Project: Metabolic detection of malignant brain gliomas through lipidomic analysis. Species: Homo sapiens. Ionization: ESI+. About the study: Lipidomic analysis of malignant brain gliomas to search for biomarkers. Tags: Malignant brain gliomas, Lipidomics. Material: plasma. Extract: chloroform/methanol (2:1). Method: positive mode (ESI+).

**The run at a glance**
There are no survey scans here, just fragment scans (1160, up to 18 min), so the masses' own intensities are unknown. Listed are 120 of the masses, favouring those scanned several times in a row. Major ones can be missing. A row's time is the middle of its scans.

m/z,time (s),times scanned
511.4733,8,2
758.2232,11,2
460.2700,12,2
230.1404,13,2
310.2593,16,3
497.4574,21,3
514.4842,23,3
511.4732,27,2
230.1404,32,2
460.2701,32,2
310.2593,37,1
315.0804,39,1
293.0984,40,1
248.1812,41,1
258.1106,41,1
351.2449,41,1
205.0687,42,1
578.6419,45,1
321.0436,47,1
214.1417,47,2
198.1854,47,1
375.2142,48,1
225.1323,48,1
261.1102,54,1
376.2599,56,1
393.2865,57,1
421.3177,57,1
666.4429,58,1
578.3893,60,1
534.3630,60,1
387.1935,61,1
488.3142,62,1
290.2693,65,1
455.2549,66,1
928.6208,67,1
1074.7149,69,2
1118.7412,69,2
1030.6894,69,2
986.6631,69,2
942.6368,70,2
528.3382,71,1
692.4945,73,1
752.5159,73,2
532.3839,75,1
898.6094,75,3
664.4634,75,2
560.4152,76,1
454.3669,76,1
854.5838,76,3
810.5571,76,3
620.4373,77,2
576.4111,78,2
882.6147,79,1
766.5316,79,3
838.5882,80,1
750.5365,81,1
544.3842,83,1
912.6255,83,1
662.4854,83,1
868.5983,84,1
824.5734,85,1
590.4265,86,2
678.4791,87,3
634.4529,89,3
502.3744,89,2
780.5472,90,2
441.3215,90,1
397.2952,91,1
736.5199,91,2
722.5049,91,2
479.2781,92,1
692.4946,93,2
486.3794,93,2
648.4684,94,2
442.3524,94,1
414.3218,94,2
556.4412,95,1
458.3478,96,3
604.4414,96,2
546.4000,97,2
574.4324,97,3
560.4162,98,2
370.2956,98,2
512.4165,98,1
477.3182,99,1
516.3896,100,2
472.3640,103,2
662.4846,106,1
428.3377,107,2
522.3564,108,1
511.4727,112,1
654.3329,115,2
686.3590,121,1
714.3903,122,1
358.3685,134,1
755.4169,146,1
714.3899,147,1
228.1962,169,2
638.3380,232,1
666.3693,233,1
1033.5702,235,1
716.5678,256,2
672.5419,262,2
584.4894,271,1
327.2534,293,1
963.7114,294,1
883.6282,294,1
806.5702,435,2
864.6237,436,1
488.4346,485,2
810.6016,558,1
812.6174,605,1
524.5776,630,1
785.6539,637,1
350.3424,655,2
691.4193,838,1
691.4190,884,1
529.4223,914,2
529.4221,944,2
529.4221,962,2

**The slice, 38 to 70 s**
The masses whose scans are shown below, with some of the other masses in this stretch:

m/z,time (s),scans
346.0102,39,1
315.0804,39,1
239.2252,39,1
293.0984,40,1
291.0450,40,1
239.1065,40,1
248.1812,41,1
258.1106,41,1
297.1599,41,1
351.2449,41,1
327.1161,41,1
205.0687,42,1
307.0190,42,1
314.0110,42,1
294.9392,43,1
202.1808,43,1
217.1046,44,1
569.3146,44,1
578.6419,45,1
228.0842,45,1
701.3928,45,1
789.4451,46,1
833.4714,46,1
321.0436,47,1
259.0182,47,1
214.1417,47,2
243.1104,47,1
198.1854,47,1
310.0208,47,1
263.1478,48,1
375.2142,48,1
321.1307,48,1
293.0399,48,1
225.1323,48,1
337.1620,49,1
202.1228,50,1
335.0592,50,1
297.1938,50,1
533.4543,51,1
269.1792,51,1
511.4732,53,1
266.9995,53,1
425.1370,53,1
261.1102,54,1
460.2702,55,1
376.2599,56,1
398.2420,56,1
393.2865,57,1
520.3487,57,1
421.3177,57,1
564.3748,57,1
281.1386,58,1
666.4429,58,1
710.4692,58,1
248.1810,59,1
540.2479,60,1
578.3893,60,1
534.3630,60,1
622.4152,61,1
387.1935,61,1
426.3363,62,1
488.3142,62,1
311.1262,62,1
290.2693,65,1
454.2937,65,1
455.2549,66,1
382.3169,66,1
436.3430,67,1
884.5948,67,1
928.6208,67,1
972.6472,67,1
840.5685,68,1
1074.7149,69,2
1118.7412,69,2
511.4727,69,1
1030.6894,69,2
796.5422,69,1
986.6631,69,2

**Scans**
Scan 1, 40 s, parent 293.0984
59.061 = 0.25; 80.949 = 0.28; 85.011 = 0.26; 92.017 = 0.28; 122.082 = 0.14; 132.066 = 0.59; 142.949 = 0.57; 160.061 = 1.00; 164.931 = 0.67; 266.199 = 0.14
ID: Tentatively EDTA, O=C(O)CN(CCN(CC(=O)O)CC(=O)O)CC(=O)O (C10H16N2O8, [M+H]+).

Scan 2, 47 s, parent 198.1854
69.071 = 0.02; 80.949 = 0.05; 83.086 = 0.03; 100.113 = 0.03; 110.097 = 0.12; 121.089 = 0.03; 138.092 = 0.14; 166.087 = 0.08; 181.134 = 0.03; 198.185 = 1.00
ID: Best ion formula, uncertain: C12H24NO+.

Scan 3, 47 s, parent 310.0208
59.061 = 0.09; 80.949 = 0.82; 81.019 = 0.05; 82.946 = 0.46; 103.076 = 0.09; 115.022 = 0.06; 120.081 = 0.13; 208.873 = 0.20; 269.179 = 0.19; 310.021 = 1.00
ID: Low-mass fragments fit 103.076 C5H11O2+, 59.061 C2H7N2+. Formula: undetermined. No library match.

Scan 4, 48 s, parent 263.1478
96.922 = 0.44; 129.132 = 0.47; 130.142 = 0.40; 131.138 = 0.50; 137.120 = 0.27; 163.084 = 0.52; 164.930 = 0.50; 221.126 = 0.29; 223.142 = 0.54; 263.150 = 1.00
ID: Formula: undetermined. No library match.

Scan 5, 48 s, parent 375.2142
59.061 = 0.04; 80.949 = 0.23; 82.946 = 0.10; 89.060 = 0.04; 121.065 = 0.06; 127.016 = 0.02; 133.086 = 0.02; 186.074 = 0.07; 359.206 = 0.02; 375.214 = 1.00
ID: Best ion formula, uncertain: C20H32NaO5+. A better scan would help confirm this.

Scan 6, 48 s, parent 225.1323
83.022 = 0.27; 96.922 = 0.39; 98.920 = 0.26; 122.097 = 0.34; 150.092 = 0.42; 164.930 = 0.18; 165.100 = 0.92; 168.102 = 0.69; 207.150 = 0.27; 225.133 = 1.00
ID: Formula: undetermined. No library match.

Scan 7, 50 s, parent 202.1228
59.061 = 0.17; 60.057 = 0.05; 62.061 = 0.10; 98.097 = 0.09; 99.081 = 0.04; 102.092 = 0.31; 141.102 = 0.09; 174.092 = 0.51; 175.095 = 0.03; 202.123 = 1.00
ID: C13H16NO+; most likely C13H15NO as [M+H]+. No structure assigned.
Peaks: 202.123 precursor; 174.092 C11H12NO+ (C2H4 lost); 102.092 C5H12NO+; 99.081 C6H11O+; 98.097 C6H12N+; 62.061 C2H8NO+
Possible structures for C13H15NO [M+H]+ (probability): 6-ethoxy-2,4-dimethylquinoline, CCOc1ccc2nc(C)cc(C)c2c1 46%; other 54%

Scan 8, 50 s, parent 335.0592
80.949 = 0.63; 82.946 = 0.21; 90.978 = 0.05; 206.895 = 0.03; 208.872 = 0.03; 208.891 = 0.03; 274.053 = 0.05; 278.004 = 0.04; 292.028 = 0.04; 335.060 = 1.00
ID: Reads as inorganic or metal-containing ion.

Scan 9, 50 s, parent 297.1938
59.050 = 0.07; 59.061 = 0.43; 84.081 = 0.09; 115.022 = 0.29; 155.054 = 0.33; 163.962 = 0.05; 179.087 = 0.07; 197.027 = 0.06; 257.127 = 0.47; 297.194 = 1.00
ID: Best ion formula, uncertain: C17H26N2NaO+. Another ion of the same compound would help confirm this.

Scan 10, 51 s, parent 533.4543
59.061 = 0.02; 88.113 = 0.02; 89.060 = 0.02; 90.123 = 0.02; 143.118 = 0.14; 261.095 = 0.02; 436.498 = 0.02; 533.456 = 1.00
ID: Composition C32H62NaO4+; not identified further. Another ion of the same compound would help confirm this.

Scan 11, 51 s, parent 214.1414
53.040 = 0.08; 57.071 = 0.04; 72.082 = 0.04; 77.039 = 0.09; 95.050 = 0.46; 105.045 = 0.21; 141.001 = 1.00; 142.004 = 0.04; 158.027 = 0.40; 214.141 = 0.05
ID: Composition C9H21NNaO3+; not identified further. Another ion of the same compound would help confirm this. Some main peaks are unassigned, so the spectrum may be mixed.

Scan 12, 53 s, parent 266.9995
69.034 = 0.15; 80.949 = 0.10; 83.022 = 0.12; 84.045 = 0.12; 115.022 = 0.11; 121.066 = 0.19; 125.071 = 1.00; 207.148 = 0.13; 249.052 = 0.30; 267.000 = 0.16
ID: Formula: undetermined. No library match.

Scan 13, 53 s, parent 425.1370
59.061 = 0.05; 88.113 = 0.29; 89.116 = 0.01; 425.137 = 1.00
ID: Best ion formula, uncertain: C22H26KO6+. Another ion of the same compound would help confirm this.

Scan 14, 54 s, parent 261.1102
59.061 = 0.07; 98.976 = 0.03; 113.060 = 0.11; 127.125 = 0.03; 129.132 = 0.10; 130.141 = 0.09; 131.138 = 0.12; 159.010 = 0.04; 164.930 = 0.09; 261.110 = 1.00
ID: Low-mass fragments fit 113.060 C6H9O2+. Formula: undetermined. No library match.

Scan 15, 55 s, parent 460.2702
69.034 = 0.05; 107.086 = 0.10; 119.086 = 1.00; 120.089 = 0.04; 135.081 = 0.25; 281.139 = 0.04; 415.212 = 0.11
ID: Losses from the precursor: C2H7N to 415.212. Candidate ion formulas, none certain: C26H38NO6+ 0.88. Under C26H38NO6+: fragment formulas: 415.212 C24H31O6+, 135.081 C9H11O+, 119.086 C9H11+, 107.086 C8H11+, 69.034 C4H5O+. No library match.

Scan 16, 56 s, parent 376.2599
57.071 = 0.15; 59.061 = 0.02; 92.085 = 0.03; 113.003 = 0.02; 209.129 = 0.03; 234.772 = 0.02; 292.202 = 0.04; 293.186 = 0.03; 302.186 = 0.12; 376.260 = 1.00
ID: [M+H]+ of C21H33N3O3, probably CC(C)(C)C(=O)Nc1cc(NC(=O)C(C)(C)C)cc(NC(=O)C(C)(C)C)c1.
Peaks: 376.260 precursor; 302.186 C17H24N3O2+ (C4H10O lost); 293.186 C16H25N2O3+ (C5H9N lost); 292.202 C16H26N3O2+ from *Nc1cc(NC(=O)C(C)(C)C)cc(NC(=O)C(C)(C)C)c1; 209.129 C11H17N2O2+; 59.061 C2H7N2+; 57.071 C4H9+ from *C(C)(C)C
Possible structures for C21H33N3O3 [M+H]+ (probability): CC(C)(C)C(=O)Nc1cc(NC(=O)C(C)(C)C)cc(NC(=O)C(C)(C)C)c1 71%; other 29%

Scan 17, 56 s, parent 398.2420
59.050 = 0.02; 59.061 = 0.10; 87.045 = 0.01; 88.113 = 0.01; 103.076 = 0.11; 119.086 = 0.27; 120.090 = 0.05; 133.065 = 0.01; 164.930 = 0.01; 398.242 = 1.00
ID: Appears at about the same time as scan 16, and the two masses fit one molecule, C21H33N3O3, as [M+H]+ there and [M+Na]+ here. The ion is then C21H33N3NaO3+.
Peaks: 398.242 precursor; 133.065 C9H9O+; 119.086 C9H11+; 103.076 C5H11O2+; 88.113 C5H14N+; 59.061 C2H7N2+; 59.050 C3H7O+

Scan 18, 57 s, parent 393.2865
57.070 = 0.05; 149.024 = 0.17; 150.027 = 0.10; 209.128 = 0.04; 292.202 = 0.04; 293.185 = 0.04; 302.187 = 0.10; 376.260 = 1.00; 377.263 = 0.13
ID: Appears at about the same time as scan 16, and the two masses fit one molecule, C21H33N3O3, as [M+H]+ there and [M+NH4]+ here. Tentatively CC(C)(C)C(=O)Nc1cc(NC(=O)C(C)(C)C)cc(NC(=O)C(C)(C)C)c1 (C21H33N3O3, [M+NH4]+). Likely class: Benzene and substituted derivatives.
Peaks: 376.260 C21H34N3O3+ (NH3 lost); 209.128 C11H17N2O2+; 149.024 C8H5O3+; 57.070 C4H9+
Possible structures for C21H33N3O3 [M+NH4]+ (probability): CC(C)(C)C(=O)Nc1cc(NC(=O)C(C)(C)C)cc(NC(=O)C(C)(C)C)c1 64%; N-[3,5-bis(2-methylbutanoylamino)phenyl]-2-methylbutanamide, CCC(C)C(=O)Nc1cc(NC(=O)C(C)CC)cc(NC(=O)C(C)CC)c1 5%; other 31%

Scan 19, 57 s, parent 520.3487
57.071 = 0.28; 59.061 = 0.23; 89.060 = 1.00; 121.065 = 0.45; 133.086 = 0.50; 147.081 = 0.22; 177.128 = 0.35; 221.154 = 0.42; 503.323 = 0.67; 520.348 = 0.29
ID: Best ion formula, uncertain: C26H50NO9+. This spectrum alone may not be enough to confirm it.
Peaks: 520.348 precursor; 503.323 C26H47O9+ (NH3 lost); 221.154 C14H21O2+; 177.128 C12H17O+; 147.081 C10H11O+; 133.086 C6H13O3+; 121.065 C8H9O+; 89.060 C4H9O2+; 57.071 C4H9+

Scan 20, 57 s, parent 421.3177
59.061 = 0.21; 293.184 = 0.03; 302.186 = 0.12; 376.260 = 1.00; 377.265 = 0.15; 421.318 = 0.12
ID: Losses from the precursor: C2H7N to 376.260. Candidate ion formulas, none certain: C23H41N4O3+ 0.54. Top candidate: [M+H]+ of C23H40N4O3. Under C23H41N4O3+: assigned product ions: 376.260 C21H34N3O3+, 59.061 C2H7N2+. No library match.

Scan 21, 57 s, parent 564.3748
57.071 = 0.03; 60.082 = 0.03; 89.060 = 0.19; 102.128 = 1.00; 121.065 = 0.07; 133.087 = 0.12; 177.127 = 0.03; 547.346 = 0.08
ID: Composition C28H54NO10+; not identified further. A better scan would help confirm this.
Peaks: 133.087 C6H13O3+; 121.065 C8H9O+; 89.060 C4H9O2+

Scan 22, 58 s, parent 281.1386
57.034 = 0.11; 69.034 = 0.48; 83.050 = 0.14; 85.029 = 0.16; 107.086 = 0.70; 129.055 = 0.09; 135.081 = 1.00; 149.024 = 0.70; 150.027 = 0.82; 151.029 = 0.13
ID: C15H21O5+; most likely C15H20O5 as [M+H]+. No structure assigned.
Peaks: 149.024 C8H5O3+; 135.081 C9H11O+; 129.055 C6H9O3+; 107.086 C8H11+; 85.029 C4H5O2+; 83.050 C5H7O+; 69.034 C4H5O+; 57.034 C3H5O+

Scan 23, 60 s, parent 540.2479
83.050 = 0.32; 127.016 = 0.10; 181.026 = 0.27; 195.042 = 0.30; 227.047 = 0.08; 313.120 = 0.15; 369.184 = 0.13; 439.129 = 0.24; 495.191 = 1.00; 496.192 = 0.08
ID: Losses from the precursor: C2H7N to 495.191. Low-mass fragments fit 83.050 C5H7O+. Formula: undetermined. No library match.

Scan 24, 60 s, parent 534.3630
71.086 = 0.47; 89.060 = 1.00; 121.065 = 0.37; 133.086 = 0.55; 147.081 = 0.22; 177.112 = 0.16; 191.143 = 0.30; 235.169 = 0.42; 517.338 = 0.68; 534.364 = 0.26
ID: C27H52NO9+; most likely C27H48O9 as [M+NH4]+. No structure assigned.
Peaks: 534.364 precursor; 517.338 C27H49O9+ (NH3 lost); 235.169 C15H23O2+; 191.143 C13H19O+; 177.112 C8H17O4+; 147.081 C10H11O+; 133.086 C6H13O3+; 121.065 C8H9O+; 89.060 C4H9O2+; 71.086 C5H11+

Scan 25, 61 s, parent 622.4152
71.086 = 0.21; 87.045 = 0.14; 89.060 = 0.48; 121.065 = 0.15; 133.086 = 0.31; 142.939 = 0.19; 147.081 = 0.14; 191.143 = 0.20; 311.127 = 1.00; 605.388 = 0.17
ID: C31H60NO11+; most likely C31H56O11 as [M+NH4]+. No structure assigned.
Peaks: 147.081 C10H11O+; 133.086 C6H13O3+; 121.065 C8H9O+; 89.060 C4H9O2+; 87.045 C4H7O2+; 71.086 C5H11+
Possible structures for C31H56O11 [M+NH4]+ (probability): CCC(C)(C)c1ccc(OCCOCCOCCOCCOCCOCCOCCOCCOCCOCCO)cc1 (in silico) 15%; other 85%

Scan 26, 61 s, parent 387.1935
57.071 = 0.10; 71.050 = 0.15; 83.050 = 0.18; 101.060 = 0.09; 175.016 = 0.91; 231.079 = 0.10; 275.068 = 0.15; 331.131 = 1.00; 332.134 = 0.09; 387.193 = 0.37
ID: Best ion formula, uncertain: C21H27N2O5+.
Peaks: 387.193 precursor; 331.131 C17H19N2O5+ (C4H8 lost); 275.068 C13H11N2O5+; 101.060 C5H9O2+; 83.050 C5H7O+; 71.050 C4H7O+; 57.071 C4H9+

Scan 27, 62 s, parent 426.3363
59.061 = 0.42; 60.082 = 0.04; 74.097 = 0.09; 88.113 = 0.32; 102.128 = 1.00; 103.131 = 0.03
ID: Low-mass fragments fit 102.128 C6H16N+, 88.113 C5H14N+, 74.097 C4H12N+. Formula: undetermined. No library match.

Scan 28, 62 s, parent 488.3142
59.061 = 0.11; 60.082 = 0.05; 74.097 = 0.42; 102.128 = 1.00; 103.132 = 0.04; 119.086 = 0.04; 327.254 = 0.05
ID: Low-mass fragments fit 102.128 C6H16N+, 74.097 C4H12N+, 60.082 C3H10N+, 59.061 C2H7N2+. Formula: undetermined. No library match.

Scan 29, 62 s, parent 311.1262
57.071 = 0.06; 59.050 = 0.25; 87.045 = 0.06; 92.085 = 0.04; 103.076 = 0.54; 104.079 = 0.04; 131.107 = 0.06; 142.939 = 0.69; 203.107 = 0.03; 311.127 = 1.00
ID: Low-mass fragments fit 131.107 C7H15O2+, 103.076 C5H11O2+, 87.045 C4H7O2+. Formula: undetermined. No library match.

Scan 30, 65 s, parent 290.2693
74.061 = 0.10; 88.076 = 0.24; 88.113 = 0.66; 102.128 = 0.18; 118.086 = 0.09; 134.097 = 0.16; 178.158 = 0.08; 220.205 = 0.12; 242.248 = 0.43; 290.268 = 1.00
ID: Low-mass fragments fit 118.086 C5H12NO2+, 102.128 C6H16N+, 88.113 C5H14N+, 88.076 C4H10NO+, 74.061 C3H8NO+. Formula: undetermined. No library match.

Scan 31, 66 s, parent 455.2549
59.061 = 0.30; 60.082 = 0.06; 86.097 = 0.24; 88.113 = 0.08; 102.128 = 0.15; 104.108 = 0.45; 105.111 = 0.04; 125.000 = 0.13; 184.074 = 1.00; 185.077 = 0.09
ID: Low-mass fragments fit 104.108 C5H14NO+, 102.128 C6H16N+, 88.113 C5H14N+, 86.097 C5H12N+, 60.082 C3H10N+, 59.061 C2H7N2+. Commonly read as 104.108 (choline), though other structures fit. Formula: undetermined. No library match.

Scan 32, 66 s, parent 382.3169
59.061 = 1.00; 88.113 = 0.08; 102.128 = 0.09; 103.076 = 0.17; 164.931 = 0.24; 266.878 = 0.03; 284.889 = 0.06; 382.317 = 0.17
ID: Low-mass fragments fit 103.076 C5H11O2+, 102.128 C6H16N+, 88.113 C5H14N+, 59.061 C2H7N2+. Formula: undetermined. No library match.

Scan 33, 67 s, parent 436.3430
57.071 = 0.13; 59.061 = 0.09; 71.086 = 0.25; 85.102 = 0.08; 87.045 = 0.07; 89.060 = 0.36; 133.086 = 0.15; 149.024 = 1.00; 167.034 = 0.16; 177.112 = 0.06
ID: C26H46NO4+; most likely C26H42O4 as [M+NH4]+. No structure assigned. Likely class: Benzene and substituted derivatives.
Peaks: 167.034 C8H7O4+; 149.024 C8H5O3+; 87.045 C4H7O2+; 85.102 C6H13+; 71.086 C5H11+; 57.071 C4H9+

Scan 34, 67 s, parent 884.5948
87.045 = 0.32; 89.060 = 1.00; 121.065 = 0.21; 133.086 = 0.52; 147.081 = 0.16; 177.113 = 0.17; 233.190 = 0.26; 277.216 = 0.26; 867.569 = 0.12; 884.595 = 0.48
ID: Tentatively CC(C)(C)CC(C)(C)c1ccc(OCCOCCOCCOCCOCCOCCOCCOCCOCCOCCOCCOCCOCCOCCOCCO)cc1 (C44H82O16, [M+NH4]+).
Peaks: 884.595 precursor; 867.569 C44H83O16+ (NH3 lost); 277.216 C18H29O2+; 233.190 C16H25O+; 177.113 C8H17O4+; 147.081 C10H11O+; 133.086 C6H13O3+; 121.065 C8H9O+; 89.060 C4H9O2+; 87.045 C4H7O2+
Possible structures for C44H82O16 [M+NH4]+ (probability): CC(C)(C)CC(C)(C)c1ccc(OCCOCCOCCOCCOCCOCCOCCOCCOCCOCCOCCOCCOCCOCCOCCO)cc1 56%; other 44%

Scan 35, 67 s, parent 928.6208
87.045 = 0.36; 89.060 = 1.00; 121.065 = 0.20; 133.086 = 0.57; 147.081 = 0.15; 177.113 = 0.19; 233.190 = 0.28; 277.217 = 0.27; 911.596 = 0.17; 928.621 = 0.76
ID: [M+NH4]+ of C46H86O17; a weak lead is CC(C)(C)CC(C)(C)c1ccc(OCCOCCOCCOCCOCCOCCOCCOCCOCCOCCOCCOCCOCCOCCOCCOCCO)cc1 or something close to it.
Peaks: 928.621 precursor; 911.596 C46H87O17+ (NH3 lost); 277.217 C18H29O2+; 233.190 C16H25O+; 177.113 C8H17O4+; 147.081 C10H11O+; 133.086 C6H13O3+; 121.065 C8H9O+; 89.060 C4H9O2+; 87.045 C4H7O2+
Possible structures for C46H86O17 [M+NH4]+ (probability): CC(C)(C)CC(C)(C)c1ccc(OCCOCCOCCOCCOCCOCCOCCOCCOCCOCCOCCOCCOCCOCCOCCOCCO)cc1 32%; CCCCCCCCc1ccc(OCCOCCOCCOCCOCCOCCOCCOCCOCCOCCOCCOCCOCCOCCOCCOCCO)cc1 14%; other 54%

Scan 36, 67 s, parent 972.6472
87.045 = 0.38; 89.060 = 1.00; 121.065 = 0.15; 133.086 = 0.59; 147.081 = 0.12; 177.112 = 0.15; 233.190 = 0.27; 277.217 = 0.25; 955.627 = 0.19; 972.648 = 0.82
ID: C48H94NO18+; most likely C48H90O18 as [M+NH4]+. No structure assigned.
Peaks: 972.648 precursor; 955.627 C48H91O18+ (NH3 lost); 277.217 C18H29O2+; 233.190 C16H25O+; 177.112 C8H17O4+; 147.081 C10H11O+; 133.086 C6H13O3+; 121.065 C8H9O+; 89.060 C4H9O2+; 87.045 C4H7O2+
Possible structures for C48H90O18 [M+NH4]+ (probability): CC(C)(C)CC(C)(C)c1ccc(OCCOCCOCCOCCOCCOCCOCCOCCOCCOCCOCCOCCOCCOCCOCCOCCOCCO)cc1 41%; CCCCCCCCc1ccc(OCCOCCOCCOCCOCCOCCOCCOCCOCCOCCOCCOCCOCCOCCOCCOCCOCCO)cc1 9%; other 50%

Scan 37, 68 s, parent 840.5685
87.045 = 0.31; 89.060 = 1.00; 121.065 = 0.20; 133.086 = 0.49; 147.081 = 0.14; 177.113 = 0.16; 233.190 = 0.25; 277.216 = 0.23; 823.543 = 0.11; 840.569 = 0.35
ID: C42H82NO15+; most likely C42H78O15 as [M+NH4]+. No structure assigned.
Peaks: 840.569 precursor; 823.543 C42H79O15+ (NH3 lost); 277.216 C18H29O2+; 233.190 C16H25O+; 177.113 C8H17O4+; 147.081 C10H11O+; 133.086 C6H13O3+; 121.065 C8H9O+; 89.060 C4H9O2+; 87.045 C4H7O2+

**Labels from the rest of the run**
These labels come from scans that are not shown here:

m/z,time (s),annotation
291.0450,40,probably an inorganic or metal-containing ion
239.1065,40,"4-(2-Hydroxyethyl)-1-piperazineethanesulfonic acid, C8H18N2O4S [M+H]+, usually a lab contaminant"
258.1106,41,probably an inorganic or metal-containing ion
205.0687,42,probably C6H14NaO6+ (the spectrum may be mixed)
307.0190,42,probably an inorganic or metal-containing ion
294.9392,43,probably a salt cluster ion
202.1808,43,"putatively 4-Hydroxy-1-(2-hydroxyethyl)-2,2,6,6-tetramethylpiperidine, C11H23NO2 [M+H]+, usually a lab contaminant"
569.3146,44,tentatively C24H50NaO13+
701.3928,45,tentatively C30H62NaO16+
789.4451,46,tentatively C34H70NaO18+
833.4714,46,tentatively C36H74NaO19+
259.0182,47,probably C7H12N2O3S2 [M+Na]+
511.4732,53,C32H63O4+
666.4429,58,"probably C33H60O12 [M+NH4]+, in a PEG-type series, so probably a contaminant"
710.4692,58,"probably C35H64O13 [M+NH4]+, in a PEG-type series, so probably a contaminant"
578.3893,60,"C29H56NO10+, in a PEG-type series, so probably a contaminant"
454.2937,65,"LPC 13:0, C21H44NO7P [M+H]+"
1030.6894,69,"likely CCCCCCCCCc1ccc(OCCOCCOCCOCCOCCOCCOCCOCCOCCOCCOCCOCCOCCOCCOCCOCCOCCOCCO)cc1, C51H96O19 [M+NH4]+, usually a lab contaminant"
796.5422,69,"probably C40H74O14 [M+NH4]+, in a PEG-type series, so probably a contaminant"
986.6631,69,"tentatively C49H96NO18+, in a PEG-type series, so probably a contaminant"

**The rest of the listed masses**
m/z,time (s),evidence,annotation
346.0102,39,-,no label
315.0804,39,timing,"probably [M+Na]+ of the molecule that gives 293.0984 (tentatively EDTA), usually a lab contaminant"
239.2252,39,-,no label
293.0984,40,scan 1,"tentatively EDTA, C10H16N2O8 [M+H]+, usually a lab contaminant"
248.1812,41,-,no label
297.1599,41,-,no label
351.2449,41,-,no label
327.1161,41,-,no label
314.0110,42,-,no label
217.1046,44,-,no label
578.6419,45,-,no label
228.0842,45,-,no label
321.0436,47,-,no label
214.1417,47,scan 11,probably C9H21NNaO3+ (the spectrum may be mixed)
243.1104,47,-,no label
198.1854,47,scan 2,tentatively C12H24NO+
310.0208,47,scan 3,no label
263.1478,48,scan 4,no label
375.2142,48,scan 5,tentatively C20H32NaO5+
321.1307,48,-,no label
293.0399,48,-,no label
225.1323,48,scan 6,no label
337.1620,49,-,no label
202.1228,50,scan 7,probably C13H15NO [M+H]+
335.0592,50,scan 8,probably an inorganic or metal-containing ion
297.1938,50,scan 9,tentatively C17H26N2NaO+
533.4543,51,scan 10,probably C32H62NaO4+
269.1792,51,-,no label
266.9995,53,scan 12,no label
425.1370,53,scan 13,tentatively C22H26KO6+
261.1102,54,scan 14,no label
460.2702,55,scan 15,no label
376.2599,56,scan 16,"likely CC(C)(C)C(=O)Nc1cc(NC(=O)C(C)(C)C)cc(NC(=O)C(C)(C)C)c1, C21H33N3O3 [M+H]+, usually a lab contaminant"
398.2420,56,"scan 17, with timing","probably [M+Na]+ of the molecule that gives 376.2599 (C21H33N3O3), usually a lab contaminant"
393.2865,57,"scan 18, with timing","probably [M+NH4]+ of the molecule that gives 376.2599 (C21H33N3O3), usually a lab contaminant"
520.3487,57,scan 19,tentatively C26H50NO9+
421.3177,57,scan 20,no label
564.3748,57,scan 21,probably C28H54NO10+
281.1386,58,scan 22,probably C15H20O5 [M+H]+
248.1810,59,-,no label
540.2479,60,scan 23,no label
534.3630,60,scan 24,"probably C27H48O9 [M+NH4]+, in a PEG-type series, so probably a contaminant"
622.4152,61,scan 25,"probably C31H56O11 [M+NH4]+, in a PEG-type series, so probably a contaminant"
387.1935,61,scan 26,tentatively C21H27N2O5+
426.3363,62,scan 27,no label
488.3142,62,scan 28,no label
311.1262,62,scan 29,no label
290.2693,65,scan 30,no label
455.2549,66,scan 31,no label
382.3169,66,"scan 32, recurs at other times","no label (perhaps background, or a peak's tail)"
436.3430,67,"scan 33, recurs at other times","probably C26H42O4 [M+NH4]+ (perhaps background, or a peak's tail)"
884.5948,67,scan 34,"tentatively CC(C)(C)CC(C)(C)c1ccc(OCCOCCOCCOCCOCCOCCOCCOCCOCCOCCOCCOCCOCCOCCOCCO)cc1, C44H82O16 [M+NH4]+, usually a lab contaminant"
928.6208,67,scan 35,"tentatively CC(C)(C)CC(C)(C)c1ccc(OCCOCCOCCOCCOCCOCCOCCOCCOCCOCCOCCOCCOCCOCCOCCOCCO)cc1 or an isomer, C46H86O17 [M+NH4]+, usually a lab contaminant"
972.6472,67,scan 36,"probably C48H90O18 [M+NH4]+, in a PEG-type series, so probably a contaminant"
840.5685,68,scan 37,"probably C42H78O15 [M+NH4]+, in a PEG-type series, so probably a contaminant"
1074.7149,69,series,"probably an ethoxylated polymer, one of a series with steps of C2H4O"
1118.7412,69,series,"probably an ethoxylated polymer, one of a series with steps of C2H4O"
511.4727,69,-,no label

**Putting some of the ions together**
- At 40 s, 2 masses probably come from one molecule, tentatively EDTA (C10H16N2O8), usually a lab contaminant: 293.0984 [M+H]+ and 315.0804 [M+Na]+.
- At 56 s, 3 masses probably come from one molecule, likely CC(C)(C)C(=O)Nc1cc(NC(=O)C(C)(C)C)cc(NC(=O)C(C)(C)C)c1 (C21H33N3O3), usually a lab contaminant: 376.2599 [M+H]+, 398.2420 [M+Na]+ and 393.2865 [M+NH4]+.